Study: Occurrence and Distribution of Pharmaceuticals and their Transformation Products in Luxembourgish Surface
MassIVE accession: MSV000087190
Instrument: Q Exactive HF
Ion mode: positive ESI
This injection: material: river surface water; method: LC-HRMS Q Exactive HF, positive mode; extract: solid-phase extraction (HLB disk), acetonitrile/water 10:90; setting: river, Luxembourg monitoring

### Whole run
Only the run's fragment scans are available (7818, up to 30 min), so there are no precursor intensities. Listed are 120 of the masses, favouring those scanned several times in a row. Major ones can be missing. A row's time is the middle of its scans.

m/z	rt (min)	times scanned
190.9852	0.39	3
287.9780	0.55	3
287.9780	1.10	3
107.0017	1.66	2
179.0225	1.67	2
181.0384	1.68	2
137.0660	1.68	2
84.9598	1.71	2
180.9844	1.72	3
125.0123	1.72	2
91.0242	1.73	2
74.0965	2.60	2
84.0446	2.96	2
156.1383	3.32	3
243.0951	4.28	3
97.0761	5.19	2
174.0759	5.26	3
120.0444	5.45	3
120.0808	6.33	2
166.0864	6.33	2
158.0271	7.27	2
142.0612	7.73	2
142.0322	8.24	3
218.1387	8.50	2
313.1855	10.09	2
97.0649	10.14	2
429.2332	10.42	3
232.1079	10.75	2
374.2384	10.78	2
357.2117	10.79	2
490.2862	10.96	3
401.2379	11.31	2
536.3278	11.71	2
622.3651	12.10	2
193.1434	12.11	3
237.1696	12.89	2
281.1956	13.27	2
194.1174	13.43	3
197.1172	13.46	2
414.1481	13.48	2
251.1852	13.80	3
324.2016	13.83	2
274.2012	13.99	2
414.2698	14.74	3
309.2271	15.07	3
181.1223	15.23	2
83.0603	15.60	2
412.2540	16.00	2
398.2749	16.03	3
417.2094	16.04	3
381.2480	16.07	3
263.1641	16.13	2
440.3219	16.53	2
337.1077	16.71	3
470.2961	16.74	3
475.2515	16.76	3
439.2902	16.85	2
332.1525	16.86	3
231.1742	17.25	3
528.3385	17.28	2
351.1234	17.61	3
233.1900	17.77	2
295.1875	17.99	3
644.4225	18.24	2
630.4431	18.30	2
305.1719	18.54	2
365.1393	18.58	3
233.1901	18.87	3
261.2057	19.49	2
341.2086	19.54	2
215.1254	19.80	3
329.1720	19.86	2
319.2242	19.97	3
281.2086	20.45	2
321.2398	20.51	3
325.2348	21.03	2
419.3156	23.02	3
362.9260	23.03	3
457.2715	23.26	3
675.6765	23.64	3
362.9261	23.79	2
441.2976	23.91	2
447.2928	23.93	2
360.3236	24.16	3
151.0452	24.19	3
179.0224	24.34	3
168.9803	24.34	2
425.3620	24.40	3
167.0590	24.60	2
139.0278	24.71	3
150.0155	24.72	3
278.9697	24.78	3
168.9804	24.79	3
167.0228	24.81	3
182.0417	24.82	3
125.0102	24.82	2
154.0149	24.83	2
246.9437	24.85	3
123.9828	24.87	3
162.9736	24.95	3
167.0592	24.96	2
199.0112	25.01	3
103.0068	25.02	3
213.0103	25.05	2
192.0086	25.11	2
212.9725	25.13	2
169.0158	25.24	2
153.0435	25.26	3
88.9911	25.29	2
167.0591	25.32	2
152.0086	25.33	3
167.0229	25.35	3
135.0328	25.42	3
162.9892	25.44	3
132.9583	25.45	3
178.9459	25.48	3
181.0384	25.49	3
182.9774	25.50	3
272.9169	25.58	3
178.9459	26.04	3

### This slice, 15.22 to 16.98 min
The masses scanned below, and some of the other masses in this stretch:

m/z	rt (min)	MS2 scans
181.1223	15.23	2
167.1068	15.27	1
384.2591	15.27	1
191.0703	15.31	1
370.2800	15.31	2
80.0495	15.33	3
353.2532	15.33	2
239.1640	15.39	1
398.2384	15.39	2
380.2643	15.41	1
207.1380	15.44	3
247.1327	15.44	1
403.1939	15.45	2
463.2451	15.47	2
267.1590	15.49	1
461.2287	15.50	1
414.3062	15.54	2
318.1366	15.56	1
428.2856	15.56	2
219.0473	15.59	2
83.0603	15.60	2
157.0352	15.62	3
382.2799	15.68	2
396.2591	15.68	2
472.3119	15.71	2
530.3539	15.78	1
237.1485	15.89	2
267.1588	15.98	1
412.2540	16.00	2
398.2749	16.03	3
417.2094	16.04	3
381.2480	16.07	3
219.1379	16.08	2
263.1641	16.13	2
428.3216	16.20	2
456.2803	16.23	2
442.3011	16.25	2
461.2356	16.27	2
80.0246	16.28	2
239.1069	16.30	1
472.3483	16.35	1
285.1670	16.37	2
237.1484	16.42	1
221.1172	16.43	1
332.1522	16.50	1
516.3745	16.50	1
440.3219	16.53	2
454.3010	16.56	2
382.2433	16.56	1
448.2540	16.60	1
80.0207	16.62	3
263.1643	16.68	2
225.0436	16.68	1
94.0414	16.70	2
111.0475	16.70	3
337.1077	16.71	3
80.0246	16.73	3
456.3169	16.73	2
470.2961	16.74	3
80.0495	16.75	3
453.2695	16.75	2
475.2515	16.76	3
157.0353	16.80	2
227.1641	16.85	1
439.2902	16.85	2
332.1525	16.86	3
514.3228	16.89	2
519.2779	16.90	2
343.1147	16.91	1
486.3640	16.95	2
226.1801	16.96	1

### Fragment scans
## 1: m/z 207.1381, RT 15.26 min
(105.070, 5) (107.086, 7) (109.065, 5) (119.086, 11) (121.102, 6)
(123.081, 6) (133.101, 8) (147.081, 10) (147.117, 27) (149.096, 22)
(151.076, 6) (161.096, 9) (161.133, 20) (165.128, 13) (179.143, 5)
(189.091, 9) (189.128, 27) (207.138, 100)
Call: Ion formula C13H19O2+; adduct and structure open. Confidence 1.00.
Fragment ions:
- 105.070 C8H9+ (C5H10O2 lost)
- 107.086 C8H11+ (C5H8O2 lost)
- 109.065 C7H9O+ (C6H10O lost)
- 119.086 C9H11+ (C4H8O2 lost)
- 121.102 C9H13+ (C4H6O2 lost)
- 123.081 C8H11O+ (C5H8O lost)
- 133.101 C10H13+ (C3H6O2 lost)
- 147.081 C10H11O+ (C3H8O lost)
- 147.117 C11H15+ (C2H4O2 lost)
- 149.096 C10H13O+ (C3H6O lost)
- 151.076 C9H11O2+ (C4H8 lost)
- 161.096 C11H13O+ (C2H6O lost)
- 161.133 C12H17+ (CH2O2 lost)
- 165.128 C11H17O+ (C2H2O lost)
- 179.143 C12H19O+ (CO lost)
- 189.128 C13H17O+ (H2O lost)
- 207.138 C13H19O2+ precursor
Structure candidates for C13H18O2 [M+H]+, most likely first:
- 3,5,5-trimethyl-4-[(E)-3-oxobut-1-enyl]cyclohex-3-en-1-one, CC(=O)C=CC1=C(C)CC(=O)CC1(C)C (0.06)
- 4-Oxo-b-ionone, CC(=O)C=CC1=C(C)C(=O)CCC1(C)C (0.04)
- something else (0.90)

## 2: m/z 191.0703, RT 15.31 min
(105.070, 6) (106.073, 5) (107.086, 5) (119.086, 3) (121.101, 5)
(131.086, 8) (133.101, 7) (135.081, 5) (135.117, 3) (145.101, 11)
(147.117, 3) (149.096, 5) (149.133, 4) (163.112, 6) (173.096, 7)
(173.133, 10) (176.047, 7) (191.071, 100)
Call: Ion formula probably C11H11O3+.

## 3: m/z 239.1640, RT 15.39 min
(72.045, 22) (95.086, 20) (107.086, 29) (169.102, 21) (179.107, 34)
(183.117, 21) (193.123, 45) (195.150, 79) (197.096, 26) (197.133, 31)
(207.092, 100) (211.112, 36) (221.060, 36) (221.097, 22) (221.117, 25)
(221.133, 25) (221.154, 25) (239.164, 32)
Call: Ion formula probably C14H23O3+.

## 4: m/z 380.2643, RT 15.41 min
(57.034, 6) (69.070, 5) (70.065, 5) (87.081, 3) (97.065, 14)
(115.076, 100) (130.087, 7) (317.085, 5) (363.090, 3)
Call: Likely formula C18H34O7 ([M+NH4]+, ion C18H38NO7+). Confidence 0.85.
Fragment ions:
- 57.034 C3H5O+
- 69.070 C5H9+
- 97.065 C6H9O+
- 115.076 C6H11O2+

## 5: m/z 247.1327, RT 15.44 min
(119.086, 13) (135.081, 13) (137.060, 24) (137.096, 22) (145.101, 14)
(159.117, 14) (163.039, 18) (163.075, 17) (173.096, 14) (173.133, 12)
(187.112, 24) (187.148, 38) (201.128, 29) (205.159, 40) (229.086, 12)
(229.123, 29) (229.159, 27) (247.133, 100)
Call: Ion formula C15H19O3+; adduct and structure open. Confidence 0.99.
Fragment ions:
- 119.086 C9H11+ (C6H8O3 lost)
- 135.081 C9H11O+ (C6H8O2 lost)
- 137.060 C8H9O2+ (C7H10O lost)
- 137.096 C9H13O+ (C6H6O2 lost)
- 145.101 C11H13+ (C4H6O3 lost)
- 159.117 C12H15+ (C3H4O3 lost)
- 163.039 C9H7O3+ (C6H12 lost)
- 163.075 C10H11O2+ (C5H8O lost)
- 173.096 C12H13O+ (C3H6O2 lost)
- 173.133 C13H17+ (C2H2O3 lost)
- 187.112 C13H15O+ (C2H4O2 lost)
- 201.128 C14H17O+ (CH2O2 lost)
- 229.123 C15H17O2+ (H2O lost)
- 247.133 C15H19O3+ precursor

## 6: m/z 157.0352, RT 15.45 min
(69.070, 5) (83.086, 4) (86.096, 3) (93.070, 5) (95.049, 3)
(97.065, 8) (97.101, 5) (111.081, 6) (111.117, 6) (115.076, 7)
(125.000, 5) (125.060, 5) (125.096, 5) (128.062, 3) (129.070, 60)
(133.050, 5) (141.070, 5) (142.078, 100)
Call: Ion formula probably C4H13O2S2+. This ion alone may not settle the call.

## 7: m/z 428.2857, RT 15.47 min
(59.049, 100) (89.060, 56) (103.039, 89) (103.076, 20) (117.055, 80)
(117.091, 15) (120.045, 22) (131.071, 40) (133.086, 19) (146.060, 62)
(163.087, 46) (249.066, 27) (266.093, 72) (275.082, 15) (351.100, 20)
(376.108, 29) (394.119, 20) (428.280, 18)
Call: Ion formula C19H42NO9+; adduct and structure open. Confidence 0.91. Likely class: Carboxylic acids and derivatives. This scan alone may not settle the call.
Fragment ions:
- 59.049 C3H7O+
- 89.060 C4H9O2+
- 103.039 C4H7O3+
- 103.076 C5H11O2+
- 117.055 C5H9O3+
- 117.091 C6H13O2+
- 131.071 C6H11O3+
- 133.086 C6H13O3+

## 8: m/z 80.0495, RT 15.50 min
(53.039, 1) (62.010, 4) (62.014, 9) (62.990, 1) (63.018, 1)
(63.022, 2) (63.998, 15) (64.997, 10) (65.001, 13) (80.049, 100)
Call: Ion formula probably C5H6N+.

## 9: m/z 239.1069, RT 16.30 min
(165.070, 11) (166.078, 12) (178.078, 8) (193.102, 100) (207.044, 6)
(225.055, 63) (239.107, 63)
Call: Likely formula C16H14O2 ([M+H]+, ion C16H15O2+). Confidence 0.82.
Fragment ions:
- 165.070 C13H9+ (C3H6O2 lost)
- 166.078 C13H10+•
- 193.102 C15H13+ (CH2O2 lost)
- 239.107 C16H15O2+ precursor
Structure candidates, most likely first:
- 2-[4-[hydroxy(phenyl)methyl]phenyl]propanoic acid, CC(C(=O)O)c1ccc(C(O)c2ccccc2)cc1 as [M+H-H2O]+ (0.06)
- Cicloprofen, CC(C(=O)O)c1ccc2c(c1)Cc1ccccc1-2 as [M+H]+ (0.05)
- something else (0.89)

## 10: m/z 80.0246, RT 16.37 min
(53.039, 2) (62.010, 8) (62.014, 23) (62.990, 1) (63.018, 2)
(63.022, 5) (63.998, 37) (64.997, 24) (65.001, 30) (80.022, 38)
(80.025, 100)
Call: Ion formula C2H7OS+; adduct and structure open. The selected precursor is its M+1 isotope peak.

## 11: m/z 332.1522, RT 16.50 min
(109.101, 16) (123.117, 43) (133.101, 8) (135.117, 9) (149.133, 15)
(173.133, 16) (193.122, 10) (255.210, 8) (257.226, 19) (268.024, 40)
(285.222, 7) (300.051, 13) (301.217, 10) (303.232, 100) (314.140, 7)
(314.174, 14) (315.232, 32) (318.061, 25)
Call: By mass alone: 173.133 C13H17+, 149.133 C11H17+, 135.117 C10H15+, 133.101 C10H13+, 123.117 C9H15+, 109.101 C8H13+. Formula: undetermined. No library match.

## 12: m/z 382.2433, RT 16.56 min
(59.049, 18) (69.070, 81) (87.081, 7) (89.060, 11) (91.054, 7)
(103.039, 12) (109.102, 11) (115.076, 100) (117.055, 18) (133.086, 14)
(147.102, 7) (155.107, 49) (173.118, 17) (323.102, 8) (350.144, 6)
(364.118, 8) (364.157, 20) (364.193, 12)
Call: Likely formula C17H32O8 ([M+NH4]+, ion C17H36NO8+). This scan alone may not settle the call. Confidence 0.81.
Fragment ions:
- 59.049 C3H7O+
- 69.070 C5H9+
- 87.081 C5H11O+
- 89.060 C4H9O2+
- 91.054 C7H7+
- 103.039 C4H7O3+
- 109.102 C8H13+
- 115.076 C6H11O2+
- 117.055 C5H9O3+
- 133.086 C6H13O3+
- 147.102 C7H15O3+
- 155.107 C9H15O2+
- 173.118 C9H17O3+

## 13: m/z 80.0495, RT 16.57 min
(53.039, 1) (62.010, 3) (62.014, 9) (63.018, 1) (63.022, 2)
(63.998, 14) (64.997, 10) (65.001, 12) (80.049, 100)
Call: Ion formula probably C5H6N+.

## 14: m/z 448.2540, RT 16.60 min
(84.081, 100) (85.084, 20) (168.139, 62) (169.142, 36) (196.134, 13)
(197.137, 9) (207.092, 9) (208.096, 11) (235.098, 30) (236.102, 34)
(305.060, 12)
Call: [M+H]+ of C25H30N6O2; best candidate, uncertain: CCCCC(=O)NC1(C(=O)NCc2ccc(-c3ccccc3-c3nn[nH]n3)cc2)CCCC1. The selected precursor is its M+1 isotope peak. Confidence 0.68.

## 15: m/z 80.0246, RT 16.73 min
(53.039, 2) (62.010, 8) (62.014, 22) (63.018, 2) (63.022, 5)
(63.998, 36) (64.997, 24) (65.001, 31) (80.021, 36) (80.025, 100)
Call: Ion formula C2H7OS+; adduct and structure open. The selected precursor is its M+1 isotope peak.

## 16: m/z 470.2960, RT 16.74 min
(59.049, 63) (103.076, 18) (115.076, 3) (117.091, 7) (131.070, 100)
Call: Likely formula C21H40O10 ([M+NH4]+, ion C21H44NO10+). Confidence 0.82.
Fragment ions:
- 59.049 C3H7O+
- 103.076 C5H11O2+
- 117.091 C6H13O2+
- 131.070 C6H11O3+

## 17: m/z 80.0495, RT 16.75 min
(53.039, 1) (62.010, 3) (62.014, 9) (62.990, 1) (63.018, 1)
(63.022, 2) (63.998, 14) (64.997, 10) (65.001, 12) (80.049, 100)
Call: Ion formula probably C5H6N+.

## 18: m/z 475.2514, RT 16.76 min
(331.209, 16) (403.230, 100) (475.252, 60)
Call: Appears at about the same time as scan 16, and the two masses fit one molecule, C21H40O10, as [M+NH4]+ there and [M+Na]+ here. So this ion is probably C21H40NaO10+.
Fragment ions:
- 331.209 C15H32NaO6+ (C6H8O4 lost)
- 403.230 C18H36NaO8+ (C3H4O2 lost)
- 475.252 C21H40NaO10+ precursor

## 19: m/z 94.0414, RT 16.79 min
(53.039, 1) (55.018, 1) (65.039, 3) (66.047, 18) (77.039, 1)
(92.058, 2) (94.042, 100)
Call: Losses from the precursor: CO to 66.047. By mass alone: 65.039 C5H5+, 53.039 C4H5+. Formula: undetermined. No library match.

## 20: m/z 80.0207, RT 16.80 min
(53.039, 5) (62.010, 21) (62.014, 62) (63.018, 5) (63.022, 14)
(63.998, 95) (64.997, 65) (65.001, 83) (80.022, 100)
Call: Losses from the precursor: H2O to 62.010. Formula: undetermined. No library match.

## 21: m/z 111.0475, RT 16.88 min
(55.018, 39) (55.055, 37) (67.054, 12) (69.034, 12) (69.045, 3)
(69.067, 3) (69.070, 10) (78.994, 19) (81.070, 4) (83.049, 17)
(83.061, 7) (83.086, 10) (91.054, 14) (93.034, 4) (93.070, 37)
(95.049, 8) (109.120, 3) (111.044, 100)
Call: Formula: undetermined. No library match.

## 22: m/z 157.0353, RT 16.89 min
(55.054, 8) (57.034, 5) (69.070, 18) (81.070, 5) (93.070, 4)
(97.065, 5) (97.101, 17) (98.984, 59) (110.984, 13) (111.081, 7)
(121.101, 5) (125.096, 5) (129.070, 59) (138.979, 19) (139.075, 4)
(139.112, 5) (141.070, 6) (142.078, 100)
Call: Ion formula probably C4H13O2S2+. This ion alone may not settle the call.

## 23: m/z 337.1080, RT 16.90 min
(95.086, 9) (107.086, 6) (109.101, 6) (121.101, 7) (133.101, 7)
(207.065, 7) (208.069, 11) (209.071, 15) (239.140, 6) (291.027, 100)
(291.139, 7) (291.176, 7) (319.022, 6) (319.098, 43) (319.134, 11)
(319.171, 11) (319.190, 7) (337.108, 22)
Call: Ion formula probably C15H22NaO5S+. This ion alone may not settle the call.

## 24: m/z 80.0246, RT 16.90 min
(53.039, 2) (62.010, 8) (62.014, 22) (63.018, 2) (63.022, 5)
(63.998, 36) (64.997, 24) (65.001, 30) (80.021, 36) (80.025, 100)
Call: Ion formula C2H7OS+; adduct and structure open. The selected precursor is its M+1 isotope peak.

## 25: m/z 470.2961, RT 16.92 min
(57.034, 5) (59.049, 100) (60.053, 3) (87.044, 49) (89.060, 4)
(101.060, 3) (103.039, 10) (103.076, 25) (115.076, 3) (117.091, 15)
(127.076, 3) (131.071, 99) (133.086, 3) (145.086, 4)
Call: Likely formula C21H40O10 ([M+NH4]+, ion C21H44NO10+). Confidence 0.80.
Fragment ions:
- 57.034 C3H5O+
- 59.049 C3H7O+
- 87.044 C4H7O2+
- 89.060 C4H9O2+
- 103.039 C4H7O3+
- 103.076 C5H11O2+
- 117.091 C6H13O2+
- 131.071 C6H11O3+
- 145.086 C7H13O3+

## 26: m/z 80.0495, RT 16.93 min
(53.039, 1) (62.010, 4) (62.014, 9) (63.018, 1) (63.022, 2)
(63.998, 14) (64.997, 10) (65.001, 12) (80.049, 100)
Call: Ion formula probably C5H6N+.

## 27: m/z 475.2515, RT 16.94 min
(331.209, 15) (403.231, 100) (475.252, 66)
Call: This mass peaks at the same time as that of scan 16, and the two masses fit one molecule, C21H40O10, as [M+NH4]+ there and [M+Na]+ here. That would make the ion C21H40NaO10+.
Fragment ions:
- 331.209 C15H32NaO6+ (C6H8O4 lost)
- 403.231 C18H36NaO8+ (C3H4O2 lost)
- 475.252 C21H40NaO10+ precursor

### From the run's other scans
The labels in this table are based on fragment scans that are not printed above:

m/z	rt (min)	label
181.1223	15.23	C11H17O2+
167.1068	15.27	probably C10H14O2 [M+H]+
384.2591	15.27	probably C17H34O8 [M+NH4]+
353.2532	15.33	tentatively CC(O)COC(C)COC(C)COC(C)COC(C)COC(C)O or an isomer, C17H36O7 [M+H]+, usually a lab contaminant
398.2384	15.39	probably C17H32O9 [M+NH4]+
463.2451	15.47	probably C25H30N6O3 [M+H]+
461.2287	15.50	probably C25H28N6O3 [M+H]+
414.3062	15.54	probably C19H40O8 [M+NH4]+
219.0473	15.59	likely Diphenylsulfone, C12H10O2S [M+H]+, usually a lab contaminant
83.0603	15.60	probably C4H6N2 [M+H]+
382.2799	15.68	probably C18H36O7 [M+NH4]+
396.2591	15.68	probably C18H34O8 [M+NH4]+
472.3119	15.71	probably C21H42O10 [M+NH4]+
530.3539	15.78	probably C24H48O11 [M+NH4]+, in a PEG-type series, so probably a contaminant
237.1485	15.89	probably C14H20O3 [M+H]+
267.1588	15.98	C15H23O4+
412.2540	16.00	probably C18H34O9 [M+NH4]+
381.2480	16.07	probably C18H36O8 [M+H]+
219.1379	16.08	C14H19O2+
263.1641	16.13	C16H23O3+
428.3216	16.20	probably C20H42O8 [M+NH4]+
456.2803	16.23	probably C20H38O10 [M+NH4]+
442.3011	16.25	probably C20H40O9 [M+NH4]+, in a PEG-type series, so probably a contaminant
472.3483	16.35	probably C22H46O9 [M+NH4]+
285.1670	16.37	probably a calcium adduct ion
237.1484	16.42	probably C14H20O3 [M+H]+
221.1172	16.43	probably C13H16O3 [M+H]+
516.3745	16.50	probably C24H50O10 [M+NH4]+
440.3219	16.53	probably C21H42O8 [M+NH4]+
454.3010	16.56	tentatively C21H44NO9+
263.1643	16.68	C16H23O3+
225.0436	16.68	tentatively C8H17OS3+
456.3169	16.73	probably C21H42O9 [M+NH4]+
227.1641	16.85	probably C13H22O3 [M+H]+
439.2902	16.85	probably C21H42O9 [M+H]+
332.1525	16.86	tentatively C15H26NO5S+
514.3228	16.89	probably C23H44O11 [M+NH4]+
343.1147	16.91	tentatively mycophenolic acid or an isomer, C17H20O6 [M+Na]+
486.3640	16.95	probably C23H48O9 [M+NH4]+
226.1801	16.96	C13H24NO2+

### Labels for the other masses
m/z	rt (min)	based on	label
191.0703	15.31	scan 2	tentatively C11H11O3+
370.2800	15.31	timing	probably [M+NH4]+ of the molecule that gives 353.2532 (tentatively CC(O)COC(C)COC(C)COC(C)COC(C)COC(C)O or an isomer), usually a lab contaminant
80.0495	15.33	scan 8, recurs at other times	tentatively C5H6N+ (perhaps background, or a peak's tail)
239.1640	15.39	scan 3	tentatively C14H23O3+
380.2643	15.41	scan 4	probably C18H34O7 [M+NH4]+
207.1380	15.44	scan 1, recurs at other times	C13H19O2+ (perhaps background, or a peak's tail)
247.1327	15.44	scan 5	C15H19O3+
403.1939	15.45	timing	probably [M+Na]+ of the molecule that gives 398.2384 (C17H32O9)
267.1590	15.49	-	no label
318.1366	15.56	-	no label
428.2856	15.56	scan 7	probably C19H42NO9+
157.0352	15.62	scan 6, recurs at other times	tentatively C4H13O2S2+ (perhaps background, or a peak's tail)
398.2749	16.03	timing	probably [M+NH4]+ of the molecule that gives 381.2480 (C18H36O8)
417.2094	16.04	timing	probably [M+Na]+ of the molecule that gives 412.2540 (C18H34O9)
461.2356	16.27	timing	probably [M+Na]+ of the molecule that gives 456.2803 (C20H38O10)
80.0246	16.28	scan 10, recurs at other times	perhaps an isotope peak of C2H7OS+ (perhaps background, or a peak's tail)
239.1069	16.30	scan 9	probably C16H14O2 [M+H]+
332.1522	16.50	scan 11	no label
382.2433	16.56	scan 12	probably C17H32O8 [M+NH4]+
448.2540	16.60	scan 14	perhaps an isotope peak of C25H31N6O2+
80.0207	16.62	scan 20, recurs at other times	no label (perhaps background, or a peak's tail)
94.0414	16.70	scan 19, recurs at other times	no label (perhaps background, or a peak's tail)
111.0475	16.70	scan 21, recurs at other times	no label (perhaps background, or a peak's tail)
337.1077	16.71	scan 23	tentatively C15H22NaO5S+
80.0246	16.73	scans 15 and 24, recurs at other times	perhaps an isotope peak of C2H7OS+ (perhaps background, or a peak's tail)
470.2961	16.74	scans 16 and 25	probably C21H40O10 [M+NH4]+
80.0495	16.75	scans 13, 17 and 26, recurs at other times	tentatively C5H6N+ (perhaps background, or a peak's tail)
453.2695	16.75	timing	probably [M+H]+ of the molecule that gives 470.2961 (C21H40O10)
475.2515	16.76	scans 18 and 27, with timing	probably [M+Na]+ of the molecule that gives 470.2961 (C21H40O10)
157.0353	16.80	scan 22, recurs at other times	tentatively C4H13O2S2+ (perhaps background, or a peak's tail)
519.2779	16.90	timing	probably [M+Na]+ of the molecule that gives 514.3228 (C23H44O11)

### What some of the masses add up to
- At 15.33 min, 2 masses probably come from one molecule, tentatively CC(O)COC(C)COC(C)COC(C)COC(C)COC(C)O or an isomer (C17H36O7), usually a lab contaminant: 353.2532 [M+H]+ and 370.2800 [M+NH4]+.
- At 15.39 min, 2 masses probably come from one molecule, C17H32O9: 398.2384 [M+NH4]+ and 403.1939 [M+Na]+.
- At 16.00 min, 2 masses probably come from one molecule, C18H34O9: 412.2540 [M+NH4]+ and 417.2094 [M+Na]+.
- At 16.07 min, 2 masses probably come from one molecule, C18H36O8: 381.2480 [M+H]+ and 398.2749 [M+NH4]+.
- At 16.23 min, 2 masses probably come from one molecule, C20H38O10: 456.2803 [M+NH4]+ and 461.2356 [M+Na]+.
- At 16.74 min, 3 masses probably come from one molecule, C21H40O10: 470.2961 [M+NH4]+, 453.2695 [M+H]+ and 475.2515 [M+Na]+.
- At 16.89 min, 2 masses probably come from one molecule, C23H44O11: 514.3228 [M+NH4]+ and 519.2779 [M+Na]+.